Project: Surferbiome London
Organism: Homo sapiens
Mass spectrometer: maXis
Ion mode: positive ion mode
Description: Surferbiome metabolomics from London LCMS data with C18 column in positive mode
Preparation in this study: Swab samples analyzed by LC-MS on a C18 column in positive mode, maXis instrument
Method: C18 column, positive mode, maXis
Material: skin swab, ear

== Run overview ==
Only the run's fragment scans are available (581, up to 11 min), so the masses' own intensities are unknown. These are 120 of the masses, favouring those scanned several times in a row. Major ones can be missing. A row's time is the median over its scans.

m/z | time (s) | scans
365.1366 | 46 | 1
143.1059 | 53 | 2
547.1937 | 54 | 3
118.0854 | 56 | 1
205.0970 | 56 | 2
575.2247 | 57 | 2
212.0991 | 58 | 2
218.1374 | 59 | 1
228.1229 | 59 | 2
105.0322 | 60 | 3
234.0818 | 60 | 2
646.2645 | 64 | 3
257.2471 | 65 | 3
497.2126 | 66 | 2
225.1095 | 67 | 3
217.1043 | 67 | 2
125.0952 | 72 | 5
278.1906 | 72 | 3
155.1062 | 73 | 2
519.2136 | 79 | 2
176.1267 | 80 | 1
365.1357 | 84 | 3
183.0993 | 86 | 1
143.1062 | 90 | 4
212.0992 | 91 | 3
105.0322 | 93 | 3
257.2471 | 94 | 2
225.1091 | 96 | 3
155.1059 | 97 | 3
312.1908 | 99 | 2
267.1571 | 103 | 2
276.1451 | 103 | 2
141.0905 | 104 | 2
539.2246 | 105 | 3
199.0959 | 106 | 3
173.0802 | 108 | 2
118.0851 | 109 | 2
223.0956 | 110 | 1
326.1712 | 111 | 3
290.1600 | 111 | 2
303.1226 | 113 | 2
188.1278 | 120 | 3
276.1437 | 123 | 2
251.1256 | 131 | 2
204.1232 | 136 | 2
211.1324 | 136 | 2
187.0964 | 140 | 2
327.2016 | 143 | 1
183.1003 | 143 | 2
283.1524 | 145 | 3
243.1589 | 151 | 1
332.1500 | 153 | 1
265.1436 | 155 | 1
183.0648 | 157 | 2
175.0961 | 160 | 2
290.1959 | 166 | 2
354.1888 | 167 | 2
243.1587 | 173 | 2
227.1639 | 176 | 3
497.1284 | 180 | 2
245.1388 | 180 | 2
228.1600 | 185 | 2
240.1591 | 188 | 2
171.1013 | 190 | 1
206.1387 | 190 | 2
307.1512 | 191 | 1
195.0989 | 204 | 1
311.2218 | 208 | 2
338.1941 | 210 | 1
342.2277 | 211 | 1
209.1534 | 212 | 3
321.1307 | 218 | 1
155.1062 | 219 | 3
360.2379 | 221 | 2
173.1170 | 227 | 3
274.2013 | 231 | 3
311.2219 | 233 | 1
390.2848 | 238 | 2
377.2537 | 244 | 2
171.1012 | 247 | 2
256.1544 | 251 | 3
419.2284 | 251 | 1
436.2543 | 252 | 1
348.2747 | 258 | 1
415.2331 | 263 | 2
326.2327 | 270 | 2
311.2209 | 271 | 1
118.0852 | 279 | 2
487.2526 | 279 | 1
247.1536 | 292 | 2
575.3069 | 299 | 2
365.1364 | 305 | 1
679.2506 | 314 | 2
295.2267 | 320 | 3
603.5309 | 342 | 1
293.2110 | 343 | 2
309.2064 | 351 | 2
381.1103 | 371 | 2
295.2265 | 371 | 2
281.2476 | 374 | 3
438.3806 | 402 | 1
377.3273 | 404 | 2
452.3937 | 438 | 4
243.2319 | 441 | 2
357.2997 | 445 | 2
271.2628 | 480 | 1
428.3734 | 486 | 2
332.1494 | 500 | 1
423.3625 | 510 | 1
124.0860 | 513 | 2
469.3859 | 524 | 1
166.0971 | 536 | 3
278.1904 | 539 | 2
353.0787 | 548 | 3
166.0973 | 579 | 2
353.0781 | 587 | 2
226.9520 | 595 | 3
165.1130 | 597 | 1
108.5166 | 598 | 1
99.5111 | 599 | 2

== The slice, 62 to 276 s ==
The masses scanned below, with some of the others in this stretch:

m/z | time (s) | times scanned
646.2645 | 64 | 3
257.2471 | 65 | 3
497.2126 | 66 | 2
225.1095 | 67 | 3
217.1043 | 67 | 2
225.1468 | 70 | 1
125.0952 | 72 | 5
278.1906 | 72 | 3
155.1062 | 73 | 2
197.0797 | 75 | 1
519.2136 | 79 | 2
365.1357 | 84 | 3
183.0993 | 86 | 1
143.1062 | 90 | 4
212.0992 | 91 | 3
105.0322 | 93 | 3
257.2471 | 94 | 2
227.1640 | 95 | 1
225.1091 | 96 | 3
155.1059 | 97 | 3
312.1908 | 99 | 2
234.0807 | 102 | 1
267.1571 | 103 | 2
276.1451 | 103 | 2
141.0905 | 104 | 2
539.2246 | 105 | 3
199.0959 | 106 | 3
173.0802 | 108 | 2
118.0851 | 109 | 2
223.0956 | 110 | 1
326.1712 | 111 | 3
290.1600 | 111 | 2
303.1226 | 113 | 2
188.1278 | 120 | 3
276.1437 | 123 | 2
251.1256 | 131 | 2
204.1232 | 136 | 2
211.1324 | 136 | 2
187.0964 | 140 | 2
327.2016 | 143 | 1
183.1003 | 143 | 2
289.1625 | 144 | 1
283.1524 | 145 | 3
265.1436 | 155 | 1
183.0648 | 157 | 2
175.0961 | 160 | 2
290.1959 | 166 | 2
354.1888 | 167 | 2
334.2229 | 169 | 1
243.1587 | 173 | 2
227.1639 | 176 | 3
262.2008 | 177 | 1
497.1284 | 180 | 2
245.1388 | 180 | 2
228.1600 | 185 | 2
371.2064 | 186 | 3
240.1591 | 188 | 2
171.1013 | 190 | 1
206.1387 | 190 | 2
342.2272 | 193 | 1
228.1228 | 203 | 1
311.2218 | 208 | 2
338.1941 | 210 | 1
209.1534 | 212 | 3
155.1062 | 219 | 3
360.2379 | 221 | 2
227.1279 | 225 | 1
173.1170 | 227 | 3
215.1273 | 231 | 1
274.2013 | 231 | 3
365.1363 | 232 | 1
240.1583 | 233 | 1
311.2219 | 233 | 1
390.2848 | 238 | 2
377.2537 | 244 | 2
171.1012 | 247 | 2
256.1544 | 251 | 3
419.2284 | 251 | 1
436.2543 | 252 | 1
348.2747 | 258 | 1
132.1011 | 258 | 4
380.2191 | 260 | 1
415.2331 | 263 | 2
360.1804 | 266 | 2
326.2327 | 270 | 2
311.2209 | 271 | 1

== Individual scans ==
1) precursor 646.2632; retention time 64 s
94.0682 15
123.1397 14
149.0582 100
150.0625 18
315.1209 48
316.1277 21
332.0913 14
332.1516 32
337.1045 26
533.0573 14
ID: No confident formula. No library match.

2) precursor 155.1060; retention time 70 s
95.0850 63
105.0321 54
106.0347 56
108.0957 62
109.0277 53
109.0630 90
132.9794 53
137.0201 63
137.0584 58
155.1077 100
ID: Losses from the precursor: C2H6O to 109.0630, C2H4O2 to 95.0850. Low-mass fragments fit 95.0850 C7H11+. No confident formula. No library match.

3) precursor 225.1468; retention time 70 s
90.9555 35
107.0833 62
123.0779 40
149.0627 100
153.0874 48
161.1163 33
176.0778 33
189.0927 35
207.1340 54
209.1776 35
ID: Losses from the precursor: H2O to 207.1340. No confident formula. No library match.

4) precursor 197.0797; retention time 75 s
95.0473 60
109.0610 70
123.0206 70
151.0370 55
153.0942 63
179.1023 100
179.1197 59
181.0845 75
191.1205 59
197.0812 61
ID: Ion formula probably C10H13O4+. This spectrum alone may not be enough to confirm it. Some main peaks are unassigned, so the spectrum may be mixed.

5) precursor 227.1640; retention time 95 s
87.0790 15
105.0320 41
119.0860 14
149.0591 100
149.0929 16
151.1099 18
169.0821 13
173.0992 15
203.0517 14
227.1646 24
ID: Ion formula probably C13H23O3+. Some main peaks are unassigned, so the spectrum may be mixed.

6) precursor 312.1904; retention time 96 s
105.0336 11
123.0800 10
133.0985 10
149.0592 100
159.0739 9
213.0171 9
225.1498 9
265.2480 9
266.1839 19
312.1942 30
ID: Losses from the precursor: CH2O2 to 266.1839. Formula candidates: C15H26N3O4+ 0.14. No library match.

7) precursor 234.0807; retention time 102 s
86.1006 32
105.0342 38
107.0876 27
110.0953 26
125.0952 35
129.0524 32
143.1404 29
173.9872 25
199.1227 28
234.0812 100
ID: No confident formula. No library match.

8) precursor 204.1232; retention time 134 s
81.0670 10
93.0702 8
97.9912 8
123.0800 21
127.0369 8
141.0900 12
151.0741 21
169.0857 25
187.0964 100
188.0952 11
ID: Composition C9H18NO4+; not identified further.
Assigned peaks:
187.0964: C9H15O4+ loss of NH3
169.0857: C9H13O3+ loss of H2O + NH3
151.0741: C9H11O2+ loss of 2 H2O + NH3
141.0900: C8H13O2+ loss of CH5NO2
123.0800: C8H11O+
93.0702: C7H9+

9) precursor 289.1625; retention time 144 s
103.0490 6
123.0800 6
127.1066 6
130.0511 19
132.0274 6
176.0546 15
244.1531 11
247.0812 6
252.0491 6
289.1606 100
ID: Low-mass fragments fit 103.0490 C3H7N2O2+. No confident formula. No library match.

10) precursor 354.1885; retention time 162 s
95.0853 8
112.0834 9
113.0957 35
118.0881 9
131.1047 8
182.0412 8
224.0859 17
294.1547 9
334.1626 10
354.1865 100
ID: Low-mass fragments fit 95.0853 C7H11+. No confident formula. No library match.

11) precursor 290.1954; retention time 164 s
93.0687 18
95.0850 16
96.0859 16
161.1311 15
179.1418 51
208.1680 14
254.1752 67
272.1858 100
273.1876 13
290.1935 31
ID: Ion formula probably C14H28NO5+.
Assigned peaks:
290.1935: precursor
272.1858: C14H26NO4+ loss of H2O
254.1752: C14H24NO3+ loss of 2 H2O
208.1680: C13H22NO+
179.1418: C12H19O+
161.1311: C12H17+
95.0850: C7H11+
93.0687: C7H9+

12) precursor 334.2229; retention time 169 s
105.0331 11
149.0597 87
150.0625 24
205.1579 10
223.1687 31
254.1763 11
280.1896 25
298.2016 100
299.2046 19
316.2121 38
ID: Ion C16H32NO6+, likely [M+H]+ of C16H31NO6; structure open.
Assigned peaks:
316.2121: C16H30NO5+ loss of H2O
298.2016: C16H28NO4+ loss of 2 H2O
280.1896: C16H26NO3+ loss of 3 H2O
223.1687: C14H23O2+
205.1579: C14H21O+
149.0597: C9H9O2+
105.0331: C7H5O+

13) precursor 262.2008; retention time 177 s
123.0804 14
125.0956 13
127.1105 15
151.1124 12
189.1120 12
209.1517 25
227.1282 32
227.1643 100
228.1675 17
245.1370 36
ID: Ion C13H28NO4+, likely [M+NH4]+ of C13H24O4; structure open.
Assigned peaks:
227.1643: C13H23O3+ loss of H2O + NH3
209.1517: C13H21O2+ loss of 2 H2O + NH3
189.1120: C9H17O4+ loss of C4H11N
127.1105: C8H15O+
125.0956: C8H13O+
123.0804: C8H11O+

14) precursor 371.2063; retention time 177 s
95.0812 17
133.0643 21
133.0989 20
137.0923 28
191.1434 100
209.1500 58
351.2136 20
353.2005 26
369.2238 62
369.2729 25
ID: Ion formula probably C19H31O7+. Some main peaks are unassigned, so the spectrum may be mixed.

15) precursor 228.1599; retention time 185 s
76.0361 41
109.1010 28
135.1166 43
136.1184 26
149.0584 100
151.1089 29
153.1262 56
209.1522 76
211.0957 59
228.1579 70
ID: Ion formula probably C12H22NO3+. Some main peaks are unassigned, so the spectrum may be mixed.

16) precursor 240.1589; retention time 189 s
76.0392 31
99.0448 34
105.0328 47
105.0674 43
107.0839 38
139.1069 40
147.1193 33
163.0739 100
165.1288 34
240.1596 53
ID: Ion formula probably C13H22NO3+. Some main peaks are unassigned, so the spectrum may be mixed.

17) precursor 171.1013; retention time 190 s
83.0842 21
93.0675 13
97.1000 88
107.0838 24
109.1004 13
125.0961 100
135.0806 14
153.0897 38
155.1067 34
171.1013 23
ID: Composition C9H15O3+; not identified further.
Assigned peaks:
171.1013: precursor
153.0897: C9H13O2+ loss of H2O
135.0806: C9H11O+ loss of 2 H2O
125.0961: C8H13O+ loss of CH2O2
109.1004: C8H13+ loss of CH2O3
97.1000: C7H13+ loss of C2H2O3
83.0842: C6H11+ loss of C3H4O3

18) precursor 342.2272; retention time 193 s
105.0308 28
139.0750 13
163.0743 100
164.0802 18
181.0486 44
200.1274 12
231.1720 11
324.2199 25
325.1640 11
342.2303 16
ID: Ion formula probably C18H32NO5+.
Assigned peaks:
231.1720: C16H23O+
200.1274: C10H18NO3+
181.0486: C9H9O4+
163.0743: C10H11O2+
139.0750: C8H11O2+

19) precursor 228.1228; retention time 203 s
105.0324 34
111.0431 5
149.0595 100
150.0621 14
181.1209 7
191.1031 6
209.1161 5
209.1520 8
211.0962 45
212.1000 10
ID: Ion C11H18NO4+, likely [M+NH4]+ of C11H14O4; structure open. Class: Benzene and substituted derivatives.
Ranked candidates for C11H14O4 [M+NH4]+:
2-(2-Hydroxyethoxy)ethyl benzoate, O=C(OCCOCCO)c1ccccc1 50%
other 50%
Assigned peaks:
211.0962: C11H15O4+ loss of NH3
149.0595: C9H9O2+
111.0431: C6H7O2+
105.0324: C7H5O+

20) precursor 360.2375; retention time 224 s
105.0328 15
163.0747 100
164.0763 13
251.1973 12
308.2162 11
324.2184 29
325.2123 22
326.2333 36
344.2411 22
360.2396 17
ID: No confident formula. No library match.

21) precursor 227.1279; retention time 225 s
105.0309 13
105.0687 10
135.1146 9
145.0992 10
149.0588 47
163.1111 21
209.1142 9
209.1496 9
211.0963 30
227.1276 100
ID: Composition C12H19O4+; not identified further.
Ranked candidates for C12H18O4 [M+H]+:
Senkyunolide N, CCCCC1OC(=O)C2=C1CCC(O)C2O 29%
other 71%
Assigned peaks:
227.1276: precursor
211.0963: C11H15O4+ loss of CH4
163.1111: C11H15O+ loss of CH2O2 + H2O
149.0588: C9H9O2+
105.0687: C8H9+

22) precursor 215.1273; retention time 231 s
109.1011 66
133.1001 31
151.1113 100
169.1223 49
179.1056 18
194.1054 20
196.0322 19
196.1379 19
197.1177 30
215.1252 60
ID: Losses from the precursor: 2 H2O to 179.1056, CH2O2 + H2O to 151.1113. Formula candidates: C11H19O4+ 0.89. The first would be C11H18O4 as [M+H]+. Under C11H19O4+: assigned product ions: 179.1056 C11H15O2+, 169.1223 C10H17O2+, 151.1113 C10H15O+, 133.1001 C10H13+, 109.1011 C8H13+. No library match.

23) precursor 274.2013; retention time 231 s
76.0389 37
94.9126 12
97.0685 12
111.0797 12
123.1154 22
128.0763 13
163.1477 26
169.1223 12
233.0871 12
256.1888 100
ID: Composition C14H28NO4+; not identified further.
Ranked candidates for C14H27NO4 [M+H]+:
2-(11-hydroxydodecanoylamino)acetic acid, CC(O)CCCCCCCCCC(=O)NCC(=O)O 5%
2-(9-hydroxydodecanoylamino)acetic acid, CCCC(O)CCCCCCCC(=O)NCC(=O)O 5%
2-(12-hydroxydodecanoylamino)acetic acid, O=C(O)CNC(=O)CCCCCCCCCCCO 4%
2-(10-hydroxydodecanoylamino)acetic acid, CCC(O)CCCCCCCCC(=O)NCC(=O)O 3%
other 83%
Assigned peaks:
256.1888: C14H26NO3+ loss of H2O
169.1223: C10H17O2+
163.1477: C12H19+
123.1154: C9H15+
111.0797: C7H11O+
76.0389: C2H6NO2+

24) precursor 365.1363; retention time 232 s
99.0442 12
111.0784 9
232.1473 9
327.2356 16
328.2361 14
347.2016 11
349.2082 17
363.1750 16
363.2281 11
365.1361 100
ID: Ion formula probably C20H22NaO5+. A better scan would help confirm this.

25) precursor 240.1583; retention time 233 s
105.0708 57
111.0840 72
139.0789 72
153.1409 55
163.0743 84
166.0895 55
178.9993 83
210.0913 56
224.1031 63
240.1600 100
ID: Ion formula probably C13H22NO3+. A better scan would help confirm this. Some main peaks are unassigned, so the spectrum may be mixed.

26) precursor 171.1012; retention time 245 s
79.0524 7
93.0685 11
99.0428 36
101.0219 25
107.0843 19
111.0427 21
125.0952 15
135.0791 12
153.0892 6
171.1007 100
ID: Ion C9H15O3+, likely [M+H]+ of C9H14O3; structure open.
Assigned peaks:
171.1007: precursor
135.0791: C9H11O+ loss of 2 H2O
125.0952: C8H13O+ loss of CH2O2
111.0427: C6H7O2+ loss of C3H8O
107.0843: C8H11+ loss of CH2O2 + H2O
99.0428: C5H7O2+ loss of C4H8O

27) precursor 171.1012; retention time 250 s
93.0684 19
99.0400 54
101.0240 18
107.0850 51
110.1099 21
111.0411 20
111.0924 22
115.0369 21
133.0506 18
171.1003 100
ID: Composition C9H15O3+; not identified further. A better scan would help confirm this. Some main peaks are unassigned, so the spectrum may be mixed.

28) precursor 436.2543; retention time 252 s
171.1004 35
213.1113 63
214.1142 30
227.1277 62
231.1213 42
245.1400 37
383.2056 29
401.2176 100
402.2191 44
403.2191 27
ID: Composition C20H38NO9+; not identified further.
Assigned peaks:
403.2191: C19H33NO8+•
401.2176: C20H33O8+ loss of H2O + NH3
383.2056: C20H31O7+ loss of 2 H2O + NH3
231.1213: C11H19O5+
227.1277: C12H19O4+
213.1113: C11H17O4+
171.1004: C9H15O3+

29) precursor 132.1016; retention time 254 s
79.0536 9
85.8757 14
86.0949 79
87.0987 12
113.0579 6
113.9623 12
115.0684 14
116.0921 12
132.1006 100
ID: Composition C6H14NO2+; not identified further.

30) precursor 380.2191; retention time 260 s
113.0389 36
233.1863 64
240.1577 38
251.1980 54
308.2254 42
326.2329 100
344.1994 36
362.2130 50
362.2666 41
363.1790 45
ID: Low-mass fragments fit 113.0389 C9H5+. No confident formula. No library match.

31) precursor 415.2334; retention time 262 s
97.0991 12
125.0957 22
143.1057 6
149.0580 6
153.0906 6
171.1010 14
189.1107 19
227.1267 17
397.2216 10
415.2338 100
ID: Ion formula probably C21H35O8+. Possibly formed in the source.
Assigned peaks:
415.2338: precursor
397.2216: C21H33O7+ loss of H2O
227.1267: C12H19O4+
189.1107: C9H17O4+
171.1010: C9H15O3+
153.0906: C9H13O2+
143.1057: C8H15O2+
125.0957: C8H13O+

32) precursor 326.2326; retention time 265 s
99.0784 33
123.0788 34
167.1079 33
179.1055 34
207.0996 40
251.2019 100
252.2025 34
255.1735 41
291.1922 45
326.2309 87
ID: Ion formula probably C18H32NO4+. Some main peaks are unassigned, so the spectrum may be mixed.

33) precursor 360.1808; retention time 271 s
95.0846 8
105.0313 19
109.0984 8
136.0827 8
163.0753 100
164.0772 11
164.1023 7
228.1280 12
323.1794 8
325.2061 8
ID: Ion formula probably C20H26NO5+.
Ranked candidates for C20H22O5 [M+NH4]+:
Di(propylene glycol) dibenzoate, CC(COCC(C)OC(=O)c1ccccc1)OC(=O)c1ccccc1 21%
other 79%
Assigned peaks:
163.0753: C10H11O2+
95.0846: C7H11+

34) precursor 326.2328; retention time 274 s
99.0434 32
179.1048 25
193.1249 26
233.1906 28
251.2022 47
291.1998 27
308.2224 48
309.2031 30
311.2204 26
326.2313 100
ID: Composition C18H32NO4+; not identified further.

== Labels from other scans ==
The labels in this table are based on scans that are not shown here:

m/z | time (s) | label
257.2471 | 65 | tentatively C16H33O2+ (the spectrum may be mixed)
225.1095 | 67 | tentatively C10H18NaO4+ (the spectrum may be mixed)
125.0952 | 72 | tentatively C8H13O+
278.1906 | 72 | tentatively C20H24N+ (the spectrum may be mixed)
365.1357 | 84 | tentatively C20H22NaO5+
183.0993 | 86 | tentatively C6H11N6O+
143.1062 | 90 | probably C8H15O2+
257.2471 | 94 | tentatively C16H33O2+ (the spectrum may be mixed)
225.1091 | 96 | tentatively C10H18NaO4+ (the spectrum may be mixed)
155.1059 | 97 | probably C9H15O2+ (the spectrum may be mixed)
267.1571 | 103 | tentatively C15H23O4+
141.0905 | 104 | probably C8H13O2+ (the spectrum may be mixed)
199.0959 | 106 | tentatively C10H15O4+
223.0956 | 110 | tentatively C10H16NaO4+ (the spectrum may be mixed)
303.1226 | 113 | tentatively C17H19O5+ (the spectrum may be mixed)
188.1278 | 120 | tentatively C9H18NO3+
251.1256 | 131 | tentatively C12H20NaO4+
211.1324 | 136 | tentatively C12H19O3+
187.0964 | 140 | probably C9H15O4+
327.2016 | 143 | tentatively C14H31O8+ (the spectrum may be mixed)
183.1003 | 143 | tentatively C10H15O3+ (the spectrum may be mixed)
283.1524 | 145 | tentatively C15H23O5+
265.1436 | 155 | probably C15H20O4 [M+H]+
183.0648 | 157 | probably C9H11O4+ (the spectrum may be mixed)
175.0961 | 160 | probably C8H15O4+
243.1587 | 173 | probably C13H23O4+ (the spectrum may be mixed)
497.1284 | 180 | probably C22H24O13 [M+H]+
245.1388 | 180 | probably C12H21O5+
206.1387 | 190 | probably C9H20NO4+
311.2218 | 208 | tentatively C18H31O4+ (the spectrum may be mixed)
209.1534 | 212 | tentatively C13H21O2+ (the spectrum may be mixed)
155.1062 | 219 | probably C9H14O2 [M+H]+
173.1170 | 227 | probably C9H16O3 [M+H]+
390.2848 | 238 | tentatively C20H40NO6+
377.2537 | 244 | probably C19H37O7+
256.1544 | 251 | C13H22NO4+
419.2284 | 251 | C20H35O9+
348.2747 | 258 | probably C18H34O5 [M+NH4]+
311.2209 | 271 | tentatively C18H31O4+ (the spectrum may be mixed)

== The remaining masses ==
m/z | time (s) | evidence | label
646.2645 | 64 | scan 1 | unassigned
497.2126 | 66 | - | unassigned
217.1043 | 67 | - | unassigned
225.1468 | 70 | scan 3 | unassigned
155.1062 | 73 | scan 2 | unassigned
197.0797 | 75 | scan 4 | tentatively C10H13O4+ (the spectrum may be mixed)
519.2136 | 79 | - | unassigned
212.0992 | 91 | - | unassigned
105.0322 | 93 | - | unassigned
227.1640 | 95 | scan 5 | tentatively C13H23O3+ (the spectrum may be mixed)
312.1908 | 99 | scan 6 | unassigned
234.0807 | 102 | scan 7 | unassigned
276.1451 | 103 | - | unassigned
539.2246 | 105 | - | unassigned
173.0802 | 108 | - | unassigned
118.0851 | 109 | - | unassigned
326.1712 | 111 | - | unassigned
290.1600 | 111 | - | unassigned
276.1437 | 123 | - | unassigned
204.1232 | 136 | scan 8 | C9H18NO4+
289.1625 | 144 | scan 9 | unassigned
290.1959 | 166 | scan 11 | tentatively C14H28NO5+
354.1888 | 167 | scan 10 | unassigned
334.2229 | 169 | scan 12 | probably C16H31NO6 [M+H]+
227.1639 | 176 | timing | probably [M+H-H2O]+ of the molecule that gives 262.2008 (C13H24O4)
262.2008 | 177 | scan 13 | probably C13H24O4 [M+NH4]+
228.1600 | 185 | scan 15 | tentatively C12H22NO3+ (the spectrum may be mixed)
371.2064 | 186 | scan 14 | tentatively C19H31O7+ (the spectrum may be mixed)
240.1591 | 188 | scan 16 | tentatively C13H22NO3+ (the spectrum may be mixed)
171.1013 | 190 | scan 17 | C9H15O3+
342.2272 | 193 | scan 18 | tentatively C18H32NO5+
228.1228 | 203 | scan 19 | probably C11H14O4 [M+NH4]+
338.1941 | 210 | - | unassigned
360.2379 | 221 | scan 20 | unassigned
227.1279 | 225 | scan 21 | C12H19O4+
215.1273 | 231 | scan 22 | unassigned
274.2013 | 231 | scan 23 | C14H28NO4+
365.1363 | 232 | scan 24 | tentatively C20H22NaO5+
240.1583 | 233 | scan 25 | tentatively C13H22NO3+ (the spectrum may be mixed)
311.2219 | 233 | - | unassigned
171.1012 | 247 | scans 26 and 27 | probably C9H14O3 [M+H]+
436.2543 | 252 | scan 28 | C20H38NO9+
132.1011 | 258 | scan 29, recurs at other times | probably C6H14NO2+ (perhaps background, or a peak's tail)
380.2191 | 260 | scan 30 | unassigned
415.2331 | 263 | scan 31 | tentatively C21H35O8+
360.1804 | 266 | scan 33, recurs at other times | tentatively C20H26NO5+ (perhaps background, or a peak's tail)
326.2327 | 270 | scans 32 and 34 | tentatively C18H32NO4+ (the spectrum may be mixed)

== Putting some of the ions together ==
- At 177 s, 2 masses probably come from one molecule, C13H24O4: 262.2008 [M+NH4]+ and 227.1639 [M+H-H2O]+.